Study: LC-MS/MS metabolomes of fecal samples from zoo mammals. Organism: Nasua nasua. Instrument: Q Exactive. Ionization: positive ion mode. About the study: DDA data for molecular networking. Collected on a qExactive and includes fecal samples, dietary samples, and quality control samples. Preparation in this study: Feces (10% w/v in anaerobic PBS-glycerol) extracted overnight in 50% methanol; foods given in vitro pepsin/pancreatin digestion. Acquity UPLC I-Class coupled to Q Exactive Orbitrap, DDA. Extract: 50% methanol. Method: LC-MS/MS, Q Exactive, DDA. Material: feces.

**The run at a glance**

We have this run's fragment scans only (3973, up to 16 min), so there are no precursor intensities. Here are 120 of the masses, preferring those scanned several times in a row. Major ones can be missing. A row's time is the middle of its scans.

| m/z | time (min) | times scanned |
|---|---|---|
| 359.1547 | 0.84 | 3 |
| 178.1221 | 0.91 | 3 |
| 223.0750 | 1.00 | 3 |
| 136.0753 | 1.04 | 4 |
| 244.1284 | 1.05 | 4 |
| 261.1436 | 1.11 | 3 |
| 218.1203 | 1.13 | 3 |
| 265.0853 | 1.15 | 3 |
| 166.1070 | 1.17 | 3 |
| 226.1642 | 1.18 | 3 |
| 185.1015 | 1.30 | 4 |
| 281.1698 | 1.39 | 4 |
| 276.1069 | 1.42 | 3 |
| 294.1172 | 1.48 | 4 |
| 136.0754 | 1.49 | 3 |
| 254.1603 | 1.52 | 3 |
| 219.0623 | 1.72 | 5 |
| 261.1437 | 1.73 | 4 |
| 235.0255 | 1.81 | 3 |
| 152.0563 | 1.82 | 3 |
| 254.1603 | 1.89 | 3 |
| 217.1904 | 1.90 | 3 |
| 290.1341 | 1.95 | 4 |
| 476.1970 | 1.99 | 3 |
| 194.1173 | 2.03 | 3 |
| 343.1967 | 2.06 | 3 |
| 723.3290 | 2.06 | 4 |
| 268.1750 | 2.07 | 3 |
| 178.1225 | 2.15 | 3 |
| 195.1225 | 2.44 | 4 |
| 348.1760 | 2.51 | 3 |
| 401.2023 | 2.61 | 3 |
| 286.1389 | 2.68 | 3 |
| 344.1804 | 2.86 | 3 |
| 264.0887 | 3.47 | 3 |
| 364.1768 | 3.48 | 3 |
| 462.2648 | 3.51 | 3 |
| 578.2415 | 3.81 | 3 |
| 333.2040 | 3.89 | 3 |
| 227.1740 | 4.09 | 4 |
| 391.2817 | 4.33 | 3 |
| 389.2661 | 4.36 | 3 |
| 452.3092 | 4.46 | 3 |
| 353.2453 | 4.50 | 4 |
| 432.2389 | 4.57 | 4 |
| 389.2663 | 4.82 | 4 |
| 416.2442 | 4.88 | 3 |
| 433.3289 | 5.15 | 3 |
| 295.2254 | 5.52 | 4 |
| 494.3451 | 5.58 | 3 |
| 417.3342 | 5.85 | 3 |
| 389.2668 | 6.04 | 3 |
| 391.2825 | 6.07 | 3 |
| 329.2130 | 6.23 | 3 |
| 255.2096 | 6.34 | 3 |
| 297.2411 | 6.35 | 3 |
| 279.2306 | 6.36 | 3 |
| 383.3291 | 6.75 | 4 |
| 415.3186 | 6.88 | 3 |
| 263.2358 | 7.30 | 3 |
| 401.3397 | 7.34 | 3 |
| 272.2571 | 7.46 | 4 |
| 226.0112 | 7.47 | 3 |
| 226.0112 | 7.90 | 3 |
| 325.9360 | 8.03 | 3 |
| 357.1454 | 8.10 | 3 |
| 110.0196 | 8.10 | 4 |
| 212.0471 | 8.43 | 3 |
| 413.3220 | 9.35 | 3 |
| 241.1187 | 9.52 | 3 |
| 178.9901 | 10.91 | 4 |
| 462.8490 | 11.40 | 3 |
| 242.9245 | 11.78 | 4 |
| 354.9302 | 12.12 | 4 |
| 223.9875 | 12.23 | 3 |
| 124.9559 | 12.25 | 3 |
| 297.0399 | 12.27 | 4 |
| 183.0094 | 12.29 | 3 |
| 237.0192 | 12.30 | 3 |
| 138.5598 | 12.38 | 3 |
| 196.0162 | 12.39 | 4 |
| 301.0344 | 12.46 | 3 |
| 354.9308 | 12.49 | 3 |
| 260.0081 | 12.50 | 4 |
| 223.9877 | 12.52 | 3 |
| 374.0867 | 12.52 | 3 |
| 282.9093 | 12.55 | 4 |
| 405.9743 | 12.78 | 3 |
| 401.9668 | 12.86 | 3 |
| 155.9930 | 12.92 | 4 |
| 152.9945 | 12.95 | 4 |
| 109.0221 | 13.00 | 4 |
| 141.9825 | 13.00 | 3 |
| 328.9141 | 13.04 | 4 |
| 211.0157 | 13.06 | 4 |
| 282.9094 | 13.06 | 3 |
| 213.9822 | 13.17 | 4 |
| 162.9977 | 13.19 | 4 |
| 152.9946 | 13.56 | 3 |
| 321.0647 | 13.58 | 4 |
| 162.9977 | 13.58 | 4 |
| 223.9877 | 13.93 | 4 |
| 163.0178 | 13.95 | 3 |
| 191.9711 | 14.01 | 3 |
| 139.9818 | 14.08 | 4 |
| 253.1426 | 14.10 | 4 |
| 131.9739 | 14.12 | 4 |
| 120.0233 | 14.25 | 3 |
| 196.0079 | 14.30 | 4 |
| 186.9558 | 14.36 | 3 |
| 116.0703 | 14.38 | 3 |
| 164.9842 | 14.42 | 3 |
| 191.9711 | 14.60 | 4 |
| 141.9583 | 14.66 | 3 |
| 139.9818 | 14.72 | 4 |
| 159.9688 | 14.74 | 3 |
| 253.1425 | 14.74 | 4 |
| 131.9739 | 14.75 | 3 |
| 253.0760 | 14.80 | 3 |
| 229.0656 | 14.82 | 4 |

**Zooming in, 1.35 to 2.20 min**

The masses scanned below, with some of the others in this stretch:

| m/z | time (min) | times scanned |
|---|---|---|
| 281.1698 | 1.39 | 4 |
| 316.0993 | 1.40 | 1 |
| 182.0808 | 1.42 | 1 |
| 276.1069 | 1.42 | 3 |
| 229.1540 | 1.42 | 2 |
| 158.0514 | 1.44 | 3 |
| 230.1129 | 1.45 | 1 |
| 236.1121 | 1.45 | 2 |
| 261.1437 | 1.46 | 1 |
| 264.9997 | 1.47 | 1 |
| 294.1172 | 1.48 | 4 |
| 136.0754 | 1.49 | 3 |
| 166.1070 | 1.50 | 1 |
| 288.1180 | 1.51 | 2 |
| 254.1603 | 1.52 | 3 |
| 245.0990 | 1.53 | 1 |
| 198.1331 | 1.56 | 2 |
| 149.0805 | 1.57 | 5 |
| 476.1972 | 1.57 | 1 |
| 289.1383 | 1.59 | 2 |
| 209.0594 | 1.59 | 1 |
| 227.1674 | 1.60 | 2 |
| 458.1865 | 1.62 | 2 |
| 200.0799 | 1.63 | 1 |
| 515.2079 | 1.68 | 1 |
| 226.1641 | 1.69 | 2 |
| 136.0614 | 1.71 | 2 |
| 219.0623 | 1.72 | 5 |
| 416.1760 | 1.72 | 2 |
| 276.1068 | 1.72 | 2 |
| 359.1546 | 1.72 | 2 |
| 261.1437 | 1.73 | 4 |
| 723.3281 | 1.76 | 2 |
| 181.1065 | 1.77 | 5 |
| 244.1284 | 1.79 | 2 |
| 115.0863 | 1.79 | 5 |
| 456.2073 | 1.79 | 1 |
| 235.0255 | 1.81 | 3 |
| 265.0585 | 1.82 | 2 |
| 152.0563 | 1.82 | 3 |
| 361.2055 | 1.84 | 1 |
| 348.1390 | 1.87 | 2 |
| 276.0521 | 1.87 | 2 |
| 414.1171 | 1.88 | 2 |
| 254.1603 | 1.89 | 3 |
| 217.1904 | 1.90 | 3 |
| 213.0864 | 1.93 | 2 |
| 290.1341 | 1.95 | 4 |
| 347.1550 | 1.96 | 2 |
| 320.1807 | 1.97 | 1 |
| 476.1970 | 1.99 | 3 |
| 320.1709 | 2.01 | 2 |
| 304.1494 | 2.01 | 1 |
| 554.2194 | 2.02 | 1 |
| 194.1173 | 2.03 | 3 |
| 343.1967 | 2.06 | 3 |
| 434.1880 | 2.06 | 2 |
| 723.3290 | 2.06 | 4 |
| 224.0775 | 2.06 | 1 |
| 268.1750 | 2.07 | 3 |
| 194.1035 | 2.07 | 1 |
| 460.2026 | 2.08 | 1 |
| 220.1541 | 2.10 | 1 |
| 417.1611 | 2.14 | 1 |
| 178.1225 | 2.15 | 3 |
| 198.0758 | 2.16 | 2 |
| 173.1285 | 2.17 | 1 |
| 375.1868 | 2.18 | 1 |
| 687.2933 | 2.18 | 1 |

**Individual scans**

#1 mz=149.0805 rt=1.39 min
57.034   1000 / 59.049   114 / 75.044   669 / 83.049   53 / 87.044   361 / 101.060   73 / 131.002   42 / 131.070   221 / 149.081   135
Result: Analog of Ethylene glycol diglycidyl ether (C(COCC1CO1)OCC1CO1); mass difference -26.0157, -C2H2. Formula C6H12O4, [M+H]+. The formula is firmer than the structure.
Peak assignments: 149.081: C6H13O4+ (precursor); 131.070: C6H11O3+ loss of H2O; 101.060: C5H9O2+ loss of CH4O2; 87.044: C4H7O2+ loss of C2H6O2; 83.049: C5H7O+; 75.044: C3H7O2+ loss of C3H6O2; 59.049: C3H7O+ loss of C3H6O3; 57.034: C3H5O+ loss of C3H8O3

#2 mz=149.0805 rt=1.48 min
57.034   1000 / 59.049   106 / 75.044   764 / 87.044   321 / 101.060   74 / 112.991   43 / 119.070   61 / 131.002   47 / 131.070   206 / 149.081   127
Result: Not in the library, but it fragments like Ethylene glycol diglycidyl ether (C(COCC1CO1)OCC1CO1) offset by -26.0157 = -C2H2. Ion C6H13O4+, neutral C6H12O4. The scaffold is a hypothesis.
Peak assignments: 149.081: C6H13O4+ (precursor); 131.070: C6H11O3+ loss of H2O; 119.070: C5H11O3+ loss of CH2O; 101.060: C5H9O2+ loss of CH4O2; 87.044: C4H7O2+ loss of C2H6O2; 75.044: C3H7O2+ loss of C3H6O2; 59.049: C3H7O+ loss of C3H6O3; 57.034: C3H5O+ loss of C3H8O3

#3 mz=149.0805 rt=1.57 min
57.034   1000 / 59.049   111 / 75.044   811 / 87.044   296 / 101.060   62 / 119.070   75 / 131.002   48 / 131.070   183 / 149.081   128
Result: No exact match. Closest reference: Ethylene glycol diglycidyl ether, C(COCC1CO1)OCC1CO1 ([M+H]+ 175.0965), shifted by -26.0157 (-C2H2). So [M+H]+ of C6H12O4. Reads as C2H2 fewer. The link is tentative.
Peak assignments: 149.081: C6H13O4+ (precursor); 131.070: C6H11O3+ loss of H2O; 119.070: C5H11O3+ loss of CH2O; 101.060: C5H9O2+ loss of CH4O2; 87.044: C4H7O2+ loss of C2H6O2; 75.044: C3H7O2+ loss of C3H6O2; 59.049: C3H7O+ loss of C3H6O3; 57.034: C3H5O+ loss of C3H8O3

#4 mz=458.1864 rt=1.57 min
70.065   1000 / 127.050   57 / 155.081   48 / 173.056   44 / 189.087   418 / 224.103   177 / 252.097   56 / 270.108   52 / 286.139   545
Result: The ion is C18H28N5O9+. Another ion of the same compound would help confirm this. (p = 0.94).
Peak assignments: 286.139: C12H20N3O5+; 270.108: C11H16N3O5+; 252.097: C11H14N3O4+; 224.103: C10H14N3O3+; 189.087: C7H13N2O4+; 173.056: C6H9N2O4+; 155.081: C7H11N2O2+; 127.050: C5H7N2O2+; 70.065: C4H8N+

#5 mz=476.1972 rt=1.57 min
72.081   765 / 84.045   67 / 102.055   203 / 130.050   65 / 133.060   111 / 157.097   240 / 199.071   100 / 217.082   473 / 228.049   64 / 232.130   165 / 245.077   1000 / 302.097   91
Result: Likely formula C18H29N5O10 ([M+H]+, ion C18H30N5O10+). (p = 0.94). Class: Polypeptides.
Peak assignments: 302.097: C11H16N3O7+; 245.077: C9H13N2O6+; 232.130: C9H18N3O4+; 228.049: C9H10NO6+; 217.082: C8H13N2O5+; 199.071: C8H11N2O4+; 157.097: C7H13N2O2+; 133.060: C4H9N2O3+; 130.050: C5H8NO3+; 102.055: C4H8NO2+; 84.045: C4H6NO+; 72.081: C4H10N+

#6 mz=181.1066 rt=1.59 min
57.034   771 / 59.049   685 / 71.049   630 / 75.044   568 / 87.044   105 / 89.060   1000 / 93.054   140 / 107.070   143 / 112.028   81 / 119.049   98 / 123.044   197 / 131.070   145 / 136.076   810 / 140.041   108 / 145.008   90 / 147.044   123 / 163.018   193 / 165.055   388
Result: Likely formula C7H16O5 ([M+H]+, ion C7H17O5+). (p = 0.95).
Ranked candidates for C7H16O5 [M+H]+: 3-(2-hydroxy-3-methoxypropoxy)propane-1,2-diol, COCC(O)COCC(O)CO, p=11%; 3-[(2S)-3-hydroxy-2-methoxypropoxy]propane-1,2-diol, COC(CO)COCC(O)CO, p=8%; COCC(CO)OC(CO)CO (in silico), p=3%; other, p=78%
Peak assignments: 131.070: C6H11O3+; 107.070: C4H11O3+ loss of C3H6O2; 93.054: C3H9O3+ loss of C4H8O2; 89.060: C4H9O2+ loss of C3H8O3; 87.044: C4H7O2+; 75.044: C3H7O2+; 71.049: C4H7O+; 59.049: C3H7O+; 57.034: C3H5O+

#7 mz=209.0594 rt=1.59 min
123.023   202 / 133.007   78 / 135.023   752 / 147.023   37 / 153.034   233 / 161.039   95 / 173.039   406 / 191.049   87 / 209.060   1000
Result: The ion is best explained as C14H9O2+.

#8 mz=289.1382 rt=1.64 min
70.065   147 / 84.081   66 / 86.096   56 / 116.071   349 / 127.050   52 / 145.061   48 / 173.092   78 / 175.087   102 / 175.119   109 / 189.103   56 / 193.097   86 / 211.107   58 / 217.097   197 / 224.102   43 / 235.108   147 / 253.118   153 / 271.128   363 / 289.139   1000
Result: Likely formula C12H20N2O6 ([M+H]+, ion C12H21N2O6+). (p = 0.93). Class: Diazines. A better scan would help confirm this.
Ranked candidates for C12H20N2O6 [M+H]+: 4-[6-(2,3,4-trihydroxybutyl)pyrazin-2-yl]butane-1,2,3-triol, OCC(O)C(O)Cc1cncc(CC(O)C(O)CO)n1, p=11%; 1-[5-(3,4-dihydroxybutyl)pyrazin-2-yl]butane-1,2,3,4-tetrol, OCC(O)CCc1cnc(C(O)C(O)C(O)CO)cn1, p=8%; 4-[5-(2,3,4-trihydroxybutyl)pyrazin-2-yl]butane-1,2,3-triol, OCC(O)C(O)Cc1cnc(CC(O)C(O)CO)cn1 (in silico), p=5%; 1-[5-(4,4-dihydroxybutyl)pyrazin-2-yl]butane-1,2,3,4-tetrol, OCC(O)C(O)C(O)c1cnc(CCCC(O)O)cn1, p=3%; other, p=73%
Peak assignments: 289.139: C12H21N2O6+ (precursor); 271.128: C12H19N2O5+ loss of H2O; 253.118: C12H17N2O4+ loss of 2 H2O; 235.108: C12H15N2O3+ loss of 3 H2O; 217.097: C12H13N2O2+; 211.107: C10H15N2O3+ loss of C2H6O3; 193.097: C10H13N2O2+; 189.103: C11H13N2O+; 175.087: C10H11N2O+; 173.092: C7H13N2O3+; 145.061: C5H9N2O3+; 127.050: C5H7N2O2+; 116.071: C5H10NO2+; 86.096: C5H12N+; 84.081: C5H10N+; 70.065: C4H8N+

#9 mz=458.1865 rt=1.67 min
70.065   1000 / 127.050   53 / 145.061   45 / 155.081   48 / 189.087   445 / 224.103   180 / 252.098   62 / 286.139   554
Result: Best ion formula, uncertain: C18H28N5O9+. Another ion of the same compound would help confirm this. (p = 0.73).
Peak assignments: 286.139: C12H20N3O5+; 252.098: C11H14N3O4+; 224.103: C10H14N3O3+; 189.087: C7H13N2O4+; 155.081: C7H11N2O2+; 145.061: C5H9N2O3+; 127.050: C5H7N2O2+; 70.065: C4H8N+

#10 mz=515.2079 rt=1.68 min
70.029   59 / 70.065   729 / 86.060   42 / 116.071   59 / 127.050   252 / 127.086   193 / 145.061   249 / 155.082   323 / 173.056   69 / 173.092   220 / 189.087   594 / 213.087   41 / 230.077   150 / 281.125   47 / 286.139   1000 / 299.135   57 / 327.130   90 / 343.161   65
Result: By mass alone: 173.092 C7H13N2O3+, 155.082 C7H11N2O2+, 145.061 C5H9N2O3+, 127.086 C6H11N2O+, 127.050 C5H7N2O2+, 116.071 C5H10NO2+, 70.065 C4H8N+, 70.029 C3H4NO+. Ranked ion formulas (unconfirmed): C20H31N6O10+, score 0.11. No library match.

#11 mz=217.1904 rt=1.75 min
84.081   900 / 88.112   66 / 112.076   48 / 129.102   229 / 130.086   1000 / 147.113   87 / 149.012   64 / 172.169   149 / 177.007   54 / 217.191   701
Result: Likely formula C11H24N2O2 ([M+H]+, ion C11H25N2O2+). (p = 0.95).
Ranked candidates for C11H24N2O2 [M+H]+: CCCC(C)NC(CCCCN)C(=O)O, p=28%; 2-amino-6-(pentan-2-ylamino)hexanoic acid, CCCC(C)NCCCCC(N)C(=O)O, p=20%; other, p=52%
Peak assignments: 217.191: C11H25N2O2+ (precursor); 172.169: C10H22NO+ loss of CH3NO; 147.113: C6H15N2O2+ loss of C5H10; 130.086: C6H12NO2+ loss of C5H13N; 129.102: C6H13N2O+ loss of C5H12O; 112.076: C6H10NO+; 88.112: C5H14N+; 84.081: C5H10N+

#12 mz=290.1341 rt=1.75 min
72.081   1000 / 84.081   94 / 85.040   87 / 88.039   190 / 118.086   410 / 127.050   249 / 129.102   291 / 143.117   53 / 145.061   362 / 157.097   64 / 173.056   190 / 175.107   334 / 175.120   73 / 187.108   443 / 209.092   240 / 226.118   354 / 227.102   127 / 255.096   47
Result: Likely formula C11H19N3O6 ([M+H]+, ion C11H20N3O6+). (p = 0.97). Class: Polypeptides.
Ranked candidates for C11H19N3O6 [M+H]+: Asp-Gly-Val, CC(C)C(NC(=O)CNC(=O)C(N)CC(=O)O)C(=O)O, p=43%; other, p=57%
Peak assignments: 255.096: C11H15N2O5+ loss of H2O + NH3; 227.102: C10H15N2O4+ loss of CH5NO2; 226.118: C10H16N3O3+ loss of CH2O2 + H2O; 209.092: C10H13N2O3+; 187.108: C8H15N2O3+; 175.107: C7H15N2O3+; 173.056: C6H9N2O4+; 157.097: C7H13N2O2+; 145.061: C5H9N2O3+; 143.117: C7H15N2O+; 129.102: C6H13N2O+; 127.050: C5H7N2O2+; 118.086: C5H12NO2+; 88.039: C3H6NO2+; 85.040: C3H5N2O+; 84.081: C5H10N+; 72.081: C4H10N+

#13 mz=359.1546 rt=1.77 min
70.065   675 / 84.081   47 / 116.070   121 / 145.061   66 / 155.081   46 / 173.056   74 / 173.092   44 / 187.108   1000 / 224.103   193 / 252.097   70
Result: Likely formula C14H22N4O7 ([M+H]+, ion C14H23N4O7+). (p = 1.00). Class: Polypeptides.
Ranked candidates for C14H22N4O7 [M+H]+: CC(NC(=O)C1CCCN1C(=O)CNC(=O)C(N)CC(=O)O)C(=O)O (in silico), p=20%; other, p=80%
Peak assignments: 252.097: C11H14N3O4+; 224.103: C10H14N3O3+; 187.108: C8H15N2O3+; 173.092: C7H13N2O3+; 173.056: C6H9N2O4+; 155.081: C7H11N2O2+; 145.061: C5H9N2O3+; 116.070: C5H10NO2+; 84.081: C5H10N+; 70.065: C4H8N+

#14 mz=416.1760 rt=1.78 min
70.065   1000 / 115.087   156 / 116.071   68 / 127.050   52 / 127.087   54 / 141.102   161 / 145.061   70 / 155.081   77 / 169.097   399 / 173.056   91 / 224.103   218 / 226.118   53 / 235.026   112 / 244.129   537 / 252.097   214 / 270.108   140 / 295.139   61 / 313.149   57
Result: Likely formula C16H25N5O8 ([M+H]+, ion C16H26N5O8+). (p = 0.99).
Ranked candidates for C16H25N5O8 [M+H]+: CC(NC(=O)C1CCCN1C(=O)CNC(=O)C(N)CC(=O)O)C(=O)NCC(=O)O (in silico), p=17%; other, p=83%
Peak assignments: 313.149: C13H21N4O5+; 270.108: C11H16N3O5+; 252.097: C11H14N3O4+; 244.129: C10H18N3O4+; 226.118: C10H16N3O3+; 224.103: C10H14N3O3+; 173.056: C6H9N2O4+; 169.097: C8H13N2O2+; 155.081: C7H11N2O2+; 145.061: C5H9N2O3+; 141.102: C7H13N2O+; 127.087: C6H11N2O+; 127.050: C5H7N2O2+; 116.071: C5H10NO2+; 115.087: C5H11N2O+; 70.065: C4H8N+

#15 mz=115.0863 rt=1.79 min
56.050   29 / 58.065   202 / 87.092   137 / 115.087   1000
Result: The ion is C5H11N2O+. May be an in-source fragment. (p = 1.00).
Peak assignments: 115.087: C5H11N2O+ (precursor); 87.092: C4H11N2+ loss of CO; 58.065: C3H8N+ loss of C2H3NO; 56.050: C3H6N+ loss of C2H5NO

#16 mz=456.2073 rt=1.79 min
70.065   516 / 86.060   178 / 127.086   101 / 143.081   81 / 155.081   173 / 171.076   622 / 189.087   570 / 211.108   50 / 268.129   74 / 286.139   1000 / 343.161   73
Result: Likely formula C19H29N5O8 ([M+H]+, ion C19H30N5O8+). A better scan would help confirm this. (p = 0.92).
Peak assignments: 343.161: C14H23N4O6+; 286.139: C12H20N3O5+; 268.129: C12H18N3O4+; 211.108: C10H15N2O3+; 189.087: C7H13N2O4+; 171.076: C7H11N2O3+; 155.081: C7H11N2O2+; 143.081: C6H11N2O2+; 127.086: C6H11N2O+; 86.060: C4H8NO+; 70.065: C4H8N+

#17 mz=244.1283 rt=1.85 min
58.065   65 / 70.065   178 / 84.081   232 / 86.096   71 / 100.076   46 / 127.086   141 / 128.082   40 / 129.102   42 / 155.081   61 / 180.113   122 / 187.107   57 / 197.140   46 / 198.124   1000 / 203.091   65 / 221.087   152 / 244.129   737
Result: The ion is C10H18N3O4+. (p = 0.99). Class: Carboxylic acids and derivatives.
Peak assignments: 244.129: C10H18N3O4+ (precursor); 198.124: C9H16N3O2+ loss of CH2O2; 187.107: C8H15N2O3+ loss of C2H3NO; 180.113: C9H14N3O+ loss of CH2O2 + H2O; 155.081: C7H11N2O2+ loss of C3H7NO2; 129.102: C6H13N2O+; 128.082: C5H10N3O+; 127.086: C6H11N2O+; 100.076: C5H10NO+; 86.096: C5H12N+; 84.081: C5H10N+; 70.065: C4H8N+; 58.065: C3H8N+

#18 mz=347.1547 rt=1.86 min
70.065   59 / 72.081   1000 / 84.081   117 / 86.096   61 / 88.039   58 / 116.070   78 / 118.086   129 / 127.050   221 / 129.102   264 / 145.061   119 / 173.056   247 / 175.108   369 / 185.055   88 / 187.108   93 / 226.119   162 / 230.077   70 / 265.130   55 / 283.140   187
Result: Likely formula C13H22N4O7 ([M+H]+, ion C13H23N4O7+). (p = 0.98).
Ranked candidates for C13H22N4O7 [M+H]+: CC(C)C(NC(=O)CNC(=O)C(CC(=O)O)NC(=O)CN)C(=O)O (in silico), p=17%; other, p=83%
Peak assignments: 283.140: C12H19N4O4+ loss of CH2O2 + H2O; 265.130: C12H17N4O3+; 230.077: C8H12N3O5+; 226.119: C10H16N3O3+; 187.108: C8H15N2O3+; 185.055: C7H9N2O4+; 175.108: C7H15N2O3+; 173.056: C6H9N2O4+; 145.061: C5H9N2O3+; 129.102: C6H13N2O+; 127.050: C5H7N2O2+; 118.086: C5H12NO2+; 116.070: C5H10NO2+; 88.039: C3H6NO2+; 86.096: C5H12N+; 84.081: C5H10N+; 72.081: C4H10N+; 70.065: C4H8N+

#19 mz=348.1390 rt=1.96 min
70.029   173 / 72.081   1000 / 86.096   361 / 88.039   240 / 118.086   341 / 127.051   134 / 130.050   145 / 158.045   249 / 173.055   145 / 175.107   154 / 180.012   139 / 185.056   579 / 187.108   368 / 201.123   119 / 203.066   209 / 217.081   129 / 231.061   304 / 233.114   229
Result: Likely formula C13H21N3O8 ([M+H]+, ion C13H22N3O8+). (p = 0.97).
Ranked candidates for C13H21N3O8 [M+H]+: Asp-Asp-Val, CC(C)C(NC(=O)C(CC(=O)O)NC(=O)C(N)CC(=O)O)C(=O)O, p=47%; other, p=53%
Peak assignments: 233.114: C9H17N2O5+; 231.061: C8H11N2O6+; 217.081: C8H13N2O5+; 203.066: C7H11N2O5+; 201.123: C9H17N2O3+; 187.108: C8H15N2O3+; 185.056: C7H9N2O4+; 175.107: C7H15N2O3+; 173.055: C6H9N2O4+; 158.045: C6H8NO4+; 130.050: C5H8NO3+; 127.051: C5H7N2O2+; 118.086: C5H12NO2+; 88.039: C3H6NO2+; 86.096: C5H12N+; 72.081: C4H10N+; 70.029: C3H4NO+

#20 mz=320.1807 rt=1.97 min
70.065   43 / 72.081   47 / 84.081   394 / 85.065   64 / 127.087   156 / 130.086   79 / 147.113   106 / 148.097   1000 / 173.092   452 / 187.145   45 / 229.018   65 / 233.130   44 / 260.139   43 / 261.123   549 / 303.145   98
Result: Likely formula C13H25N3O6 ([M+H]+, ion C13H26N3O6+). A better scan would help confirm this. (p = 0.75).
Ranked candidates for C13H25N3O6 [M+H]+: Leu-Thr-Ser, CC(C)CC(N)C(=O)NC(C(=O)NC(CO)C(=O)O)C(C)O, p=10%; other, p=90%
Peak assignments: 187.145: C9H19N2O2+; 173.092: C7H13N2O3+; 148.097: C6H14NO3+; 147.113: C6H15N2O2+; 130.086: C6H12NO2+; 127.087: C6H11N2O+; 85.065: C5H9O+; 84.081: C5H10N+; 72.081: C4H10N+; 70.065: C4H8N+

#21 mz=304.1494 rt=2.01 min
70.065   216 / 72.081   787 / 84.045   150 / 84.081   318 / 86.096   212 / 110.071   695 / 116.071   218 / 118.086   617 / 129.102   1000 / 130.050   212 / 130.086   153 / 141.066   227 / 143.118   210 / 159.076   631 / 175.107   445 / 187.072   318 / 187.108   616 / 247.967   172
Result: Likely formula C12H21N3O6 ([M+H]+, ion C12H22N3O6+). (p = 0.92).
Peak assignments: 187.108: C8H15N2O3+; 187.072: C7H11N2O4+; 175.107: C7H15N2O3+; 159.076: C6H11N2O3+; 143.118: C7H15N2O+; 141.066: C6H9N2O2+; 130.086: C6H12NO2+; 130.050: C5H8NO3+; 129.102: C6H13N2O+; 118.086: C5H12NO2+; 116.071: C5H10NO2+; 110.071: C5H8N3+; 86.096: C5H12N+; 84.081: C5H10N+; 84.045: C4H6NO+; 72.081: C4H10N+; 70.065: C4H8N+

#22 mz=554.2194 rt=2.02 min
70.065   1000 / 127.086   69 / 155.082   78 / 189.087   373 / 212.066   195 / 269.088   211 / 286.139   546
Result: By mass alone: 155.082 C7H11N2O2+, 70.065 C4H8N+. No formula scored well. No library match.

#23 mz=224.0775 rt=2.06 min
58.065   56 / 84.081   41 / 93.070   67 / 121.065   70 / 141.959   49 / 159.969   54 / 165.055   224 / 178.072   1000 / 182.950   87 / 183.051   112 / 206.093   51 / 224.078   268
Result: Likely formula C8H9N5O3 ([M+H]+, ion C8H10N5O3+). (p = 0.91).
Ranked candidates for C8H9N5O3 [M+H]+: 2-[(6-oxo-1,7-dihydropurin-2-yl)amino]propanoic acid, CC(Nc1nc2nc[nH]c2c(=O)[nH]1)C(=O)O, p=49%; N2-Carboxyethyl-guanine, O=C(O)CCNc1nc2nc[nH]c2c(=O)[nH]1, p=8%; other, p=43%
Peak assignments: 224.078: C8H10N5O3+ (precursor); 183.051: C6H7N4O3+ loss of C2H3N; 178.072: C7H8N5O+ loss of CH2O2; 84.081: C5H10N+

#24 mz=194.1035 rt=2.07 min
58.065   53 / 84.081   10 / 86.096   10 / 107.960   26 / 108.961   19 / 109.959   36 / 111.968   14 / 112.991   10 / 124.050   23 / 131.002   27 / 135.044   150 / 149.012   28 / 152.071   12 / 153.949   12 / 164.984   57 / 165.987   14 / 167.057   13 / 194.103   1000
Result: By mass alone: 152.071 C8H10NO2+, 124.050 C5H6N3O+, 86.096 C5H12N+, 84.081 C5H10N+, 58.065 C3H8N+. No formula scored well. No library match.

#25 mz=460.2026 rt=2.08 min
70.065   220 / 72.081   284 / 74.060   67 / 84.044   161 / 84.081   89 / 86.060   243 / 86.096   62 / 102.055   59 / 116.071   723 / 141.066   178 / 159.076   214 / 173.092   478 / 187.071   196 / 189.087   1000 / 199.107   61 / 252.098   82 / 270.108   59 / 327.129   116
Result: By mass alone: 173.092 C7H13N2O3+, 159.076 C6H11N2O3+, 141.066 C6H9N2O2+, 116.071 C5H10NO2+, 102.055 C4H8NO2+, 86.096 C5H12N+, 86.060 C4H8NO+, 84.081 C5H10N+, 84.044 C4H6NO+, 74.060 C3H8NO+, 72.081 C4H10N+, 70.065 C4H8N+. Ranked ion formulas (unconfirmed): C21H31N3NaO7+, score 0.13. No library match.

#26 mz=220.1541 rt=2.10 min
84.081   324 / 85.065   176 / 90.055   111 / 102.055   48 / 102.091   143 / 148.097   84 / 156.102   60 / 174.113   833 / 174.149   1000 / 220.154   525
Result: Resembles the [M+H]+ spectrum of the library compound (CC(C)C(NC(C)C(O)O)C(=O)O, m/z 192.1230); the precursor differs by +C2H4. Formula C10H21NO4, [M+H]+. The link is tentative.
Peak assignments: 220.154: C10H22NO4+ (precursor); 174.149: C9H20NO2+ loss of CH2O2; 174.113: C8H16NO3+ loss of C2H6O; 156.102: C8H14NO2+; 102.091: C5H12NO+; 84.081: C5H10N+

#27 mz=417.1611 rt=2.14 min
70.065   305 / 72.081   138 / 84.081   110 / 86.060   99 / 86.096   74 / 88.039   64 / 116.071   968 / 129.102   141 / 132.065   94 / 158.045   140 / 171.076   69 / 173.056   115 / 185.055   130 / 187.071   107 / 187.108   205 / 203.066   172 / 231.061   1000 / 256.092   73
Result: By mass alone: 173.056 C6H9N2O4+, 171.076 C7H11N2O3+, 132.065 C5H10NO3+, 129.102 C6H13N2O+, 116.071 C5H10NO2+, 88.039 C3H6NO2+, 86.096 C5H12N+, 86.060 C4H8NO+, 84.081 C5H10N+, 72.081 C4H10N+, 70.065 C4H8N+. No formula scored well. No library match.

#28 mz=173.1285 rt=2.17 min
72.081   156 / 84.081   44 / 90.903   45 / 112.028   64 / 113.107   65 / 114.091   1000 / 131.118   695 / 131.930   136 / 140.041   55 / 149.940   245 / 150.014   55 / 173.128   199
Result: Formula C8H16N2O2, ion [M+H]+. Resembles N-(4-acetamidobutyl)acetamide (CC(=O)NCCCCNC(C)=O) but not peak for peak; possibly an isomer.
Peak assignments: 173.128: C8H17N2O2+ (precursor); 131.118: C6H15N2O+ loss of C2H2O; 114.091: C6H12NO+ loss of C2H5NO; 113.107: C6H13N2+ loss of C2H4O2; 72.081: C4H10N+

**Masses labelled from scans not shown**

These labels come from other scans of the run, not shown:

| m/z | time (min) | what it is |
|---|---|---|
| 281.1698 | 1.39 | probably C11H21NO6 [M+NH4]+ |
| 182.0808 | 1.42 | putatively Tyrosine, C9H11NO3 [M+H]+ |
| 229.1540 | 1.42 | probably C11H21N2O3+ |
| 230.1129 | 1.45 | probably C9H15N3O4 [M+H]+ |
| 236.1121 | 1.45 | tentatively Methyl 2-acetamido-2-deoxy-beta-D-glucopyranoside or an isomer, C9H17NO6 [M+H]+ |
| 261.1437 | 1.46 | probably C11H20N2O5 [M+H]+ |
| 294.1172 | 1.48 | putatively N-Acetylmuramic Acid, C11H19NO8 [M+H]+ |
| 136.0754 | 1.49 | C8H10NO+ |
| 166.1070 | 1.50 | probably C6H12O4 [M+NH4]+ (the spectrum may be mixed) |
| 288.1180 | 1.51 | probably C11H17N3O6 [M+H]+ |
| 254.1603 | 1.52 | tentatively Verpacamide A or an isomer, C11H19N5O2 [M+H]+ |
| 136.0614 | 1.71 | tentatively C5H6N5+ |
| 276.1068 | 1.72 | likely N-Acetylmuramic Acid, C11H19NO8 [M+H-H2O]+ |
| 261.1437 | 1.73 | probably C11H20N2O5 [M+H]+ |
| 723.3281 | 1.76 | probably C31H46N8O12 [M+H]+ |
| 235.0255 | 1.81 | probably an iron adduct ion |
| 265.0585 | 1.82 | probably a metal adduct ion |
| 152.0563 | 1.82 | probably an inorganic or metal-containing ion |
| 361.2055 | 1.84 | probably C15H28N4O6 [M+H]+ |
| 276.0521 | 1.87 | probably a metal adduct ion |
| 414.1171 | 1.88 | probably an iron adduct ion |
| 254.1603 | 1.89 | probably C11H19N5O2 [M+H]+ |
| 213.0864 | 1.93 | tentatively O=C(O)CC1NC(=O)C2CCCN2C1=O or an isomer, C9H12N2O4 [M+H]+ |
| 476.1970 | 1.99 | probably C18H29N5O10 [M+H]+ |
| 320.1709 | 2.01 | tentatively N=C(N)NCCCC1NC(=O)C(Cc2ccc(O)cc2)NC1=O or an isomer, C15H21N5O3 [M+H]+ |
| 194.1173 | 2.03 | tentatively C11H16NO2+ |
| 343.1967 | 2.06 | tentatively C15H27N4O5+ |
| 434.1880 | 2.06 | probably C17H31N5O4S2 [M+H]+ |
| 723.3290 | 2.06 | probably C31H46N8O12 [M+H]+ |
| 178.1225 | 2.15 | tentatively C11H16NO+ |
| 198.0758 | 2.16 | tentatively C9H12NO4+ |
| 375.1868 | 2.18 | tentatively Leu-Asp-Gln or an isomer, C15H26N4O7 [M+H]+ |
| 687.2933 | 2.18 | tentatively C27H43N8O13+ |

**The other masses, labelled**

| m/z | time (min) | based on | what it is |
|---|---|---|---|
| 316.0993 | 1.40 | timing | probably [M+Na]+ of the molecule that gives 294.1172 (putatively N-Acetylmuramic Acid) |
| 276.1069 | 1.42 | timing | probably [M+H-H2O]+ of the molecule that gives 294.1172 (putatively N-Acetylmuramic Acid) |
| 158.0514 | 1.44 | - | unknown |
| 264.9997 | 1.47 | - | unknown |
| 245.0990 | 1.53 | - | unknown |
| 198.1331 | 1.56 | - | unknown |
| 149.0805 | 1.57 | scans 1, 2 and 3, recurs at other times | probably C6H12O4 [M+H]+ (perhaps background, or a peak's tail) |
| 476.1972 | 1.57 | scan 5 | probably C18H29N5O10 [M+H]+ |
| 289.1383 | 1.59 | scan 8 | probably C12H20N2O6 [M+H]+ |
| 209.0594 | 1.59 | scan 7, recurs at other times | C14H9O2+ (perhaps background, or a peak's tail) |
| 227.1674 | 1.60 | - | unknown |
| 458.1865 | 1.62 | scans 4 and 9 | probably C18H28N5O9+ |
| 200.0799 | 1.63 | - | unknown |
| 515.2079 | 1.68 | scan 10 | unknown |
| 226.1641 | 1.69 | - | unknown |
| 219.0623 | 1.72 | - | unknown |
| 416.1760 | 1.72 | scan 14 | probably C16H25N5O8 [M+H]+ |
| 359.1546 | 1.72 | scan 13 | probably C14H22N4O7 [M+H]+ |
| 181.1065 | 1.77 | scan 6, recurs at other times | probably C7H16O5 [M+H]+ (perhaps background, or a peak's tail) |
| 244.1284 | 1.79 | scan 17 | C10H18N3O4+ |
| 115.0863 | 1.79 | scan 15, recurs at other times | C5H11N2O+ (perhaps background, or a peak's tail) |
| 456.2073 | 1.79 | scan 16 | probably C19H29N5O8 [M+H]+ |
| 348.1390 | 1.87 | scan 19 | probably C13H21N3O8 [M+H]+ |
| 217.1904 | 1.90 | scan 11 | probably C11H24N2O2 [M+H]+ |
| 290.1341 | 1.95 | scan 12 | probably C11H19N3O6 [M+H]+ |
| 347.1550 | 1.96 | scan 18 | probably C13H22N4O7 [M+H]+ |
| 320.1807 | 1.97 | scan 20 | probably C13H25N3O6 [M+H]+ |
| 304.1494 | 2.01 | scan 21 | probably C12H21N3O6 [M+H]+ |
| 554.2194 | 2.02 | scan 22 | unknown |
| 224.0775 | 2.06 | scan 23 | probably C8H9N5O3 [M+H]+ |
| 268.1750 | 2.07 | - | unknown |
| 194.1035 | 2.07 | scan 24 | unknown |
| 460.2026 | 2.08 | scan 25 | unknown |
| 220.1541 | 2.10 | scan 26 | probably C10H21NO4 [M+H]+ |
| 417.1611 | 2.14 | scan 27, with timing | probably [M+H-NH3]+ of the molecule that gives 434.1880 (C17H31N5O4S2) |
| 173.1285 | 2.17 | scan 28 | tentatively N-(4-acetamidobutyl)acetamide or an isomer, C8H16N2O2 [M+H]+ |

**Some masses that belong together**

- At 1.48 min, 3 masses probably come from one molecule, putatively N-Acetylmuramic Acid (C11H19NO8): 294.1172 [M+H]+, 316.0993 [M+Na]+ and 276.1069 [M+H-H2O]+.
- At 2.06 min, 2 masses probably come from one molecule, C17H31N5O4S2: 434.1880 [M+H]+ and 417.1611 [M+H-NH3]+.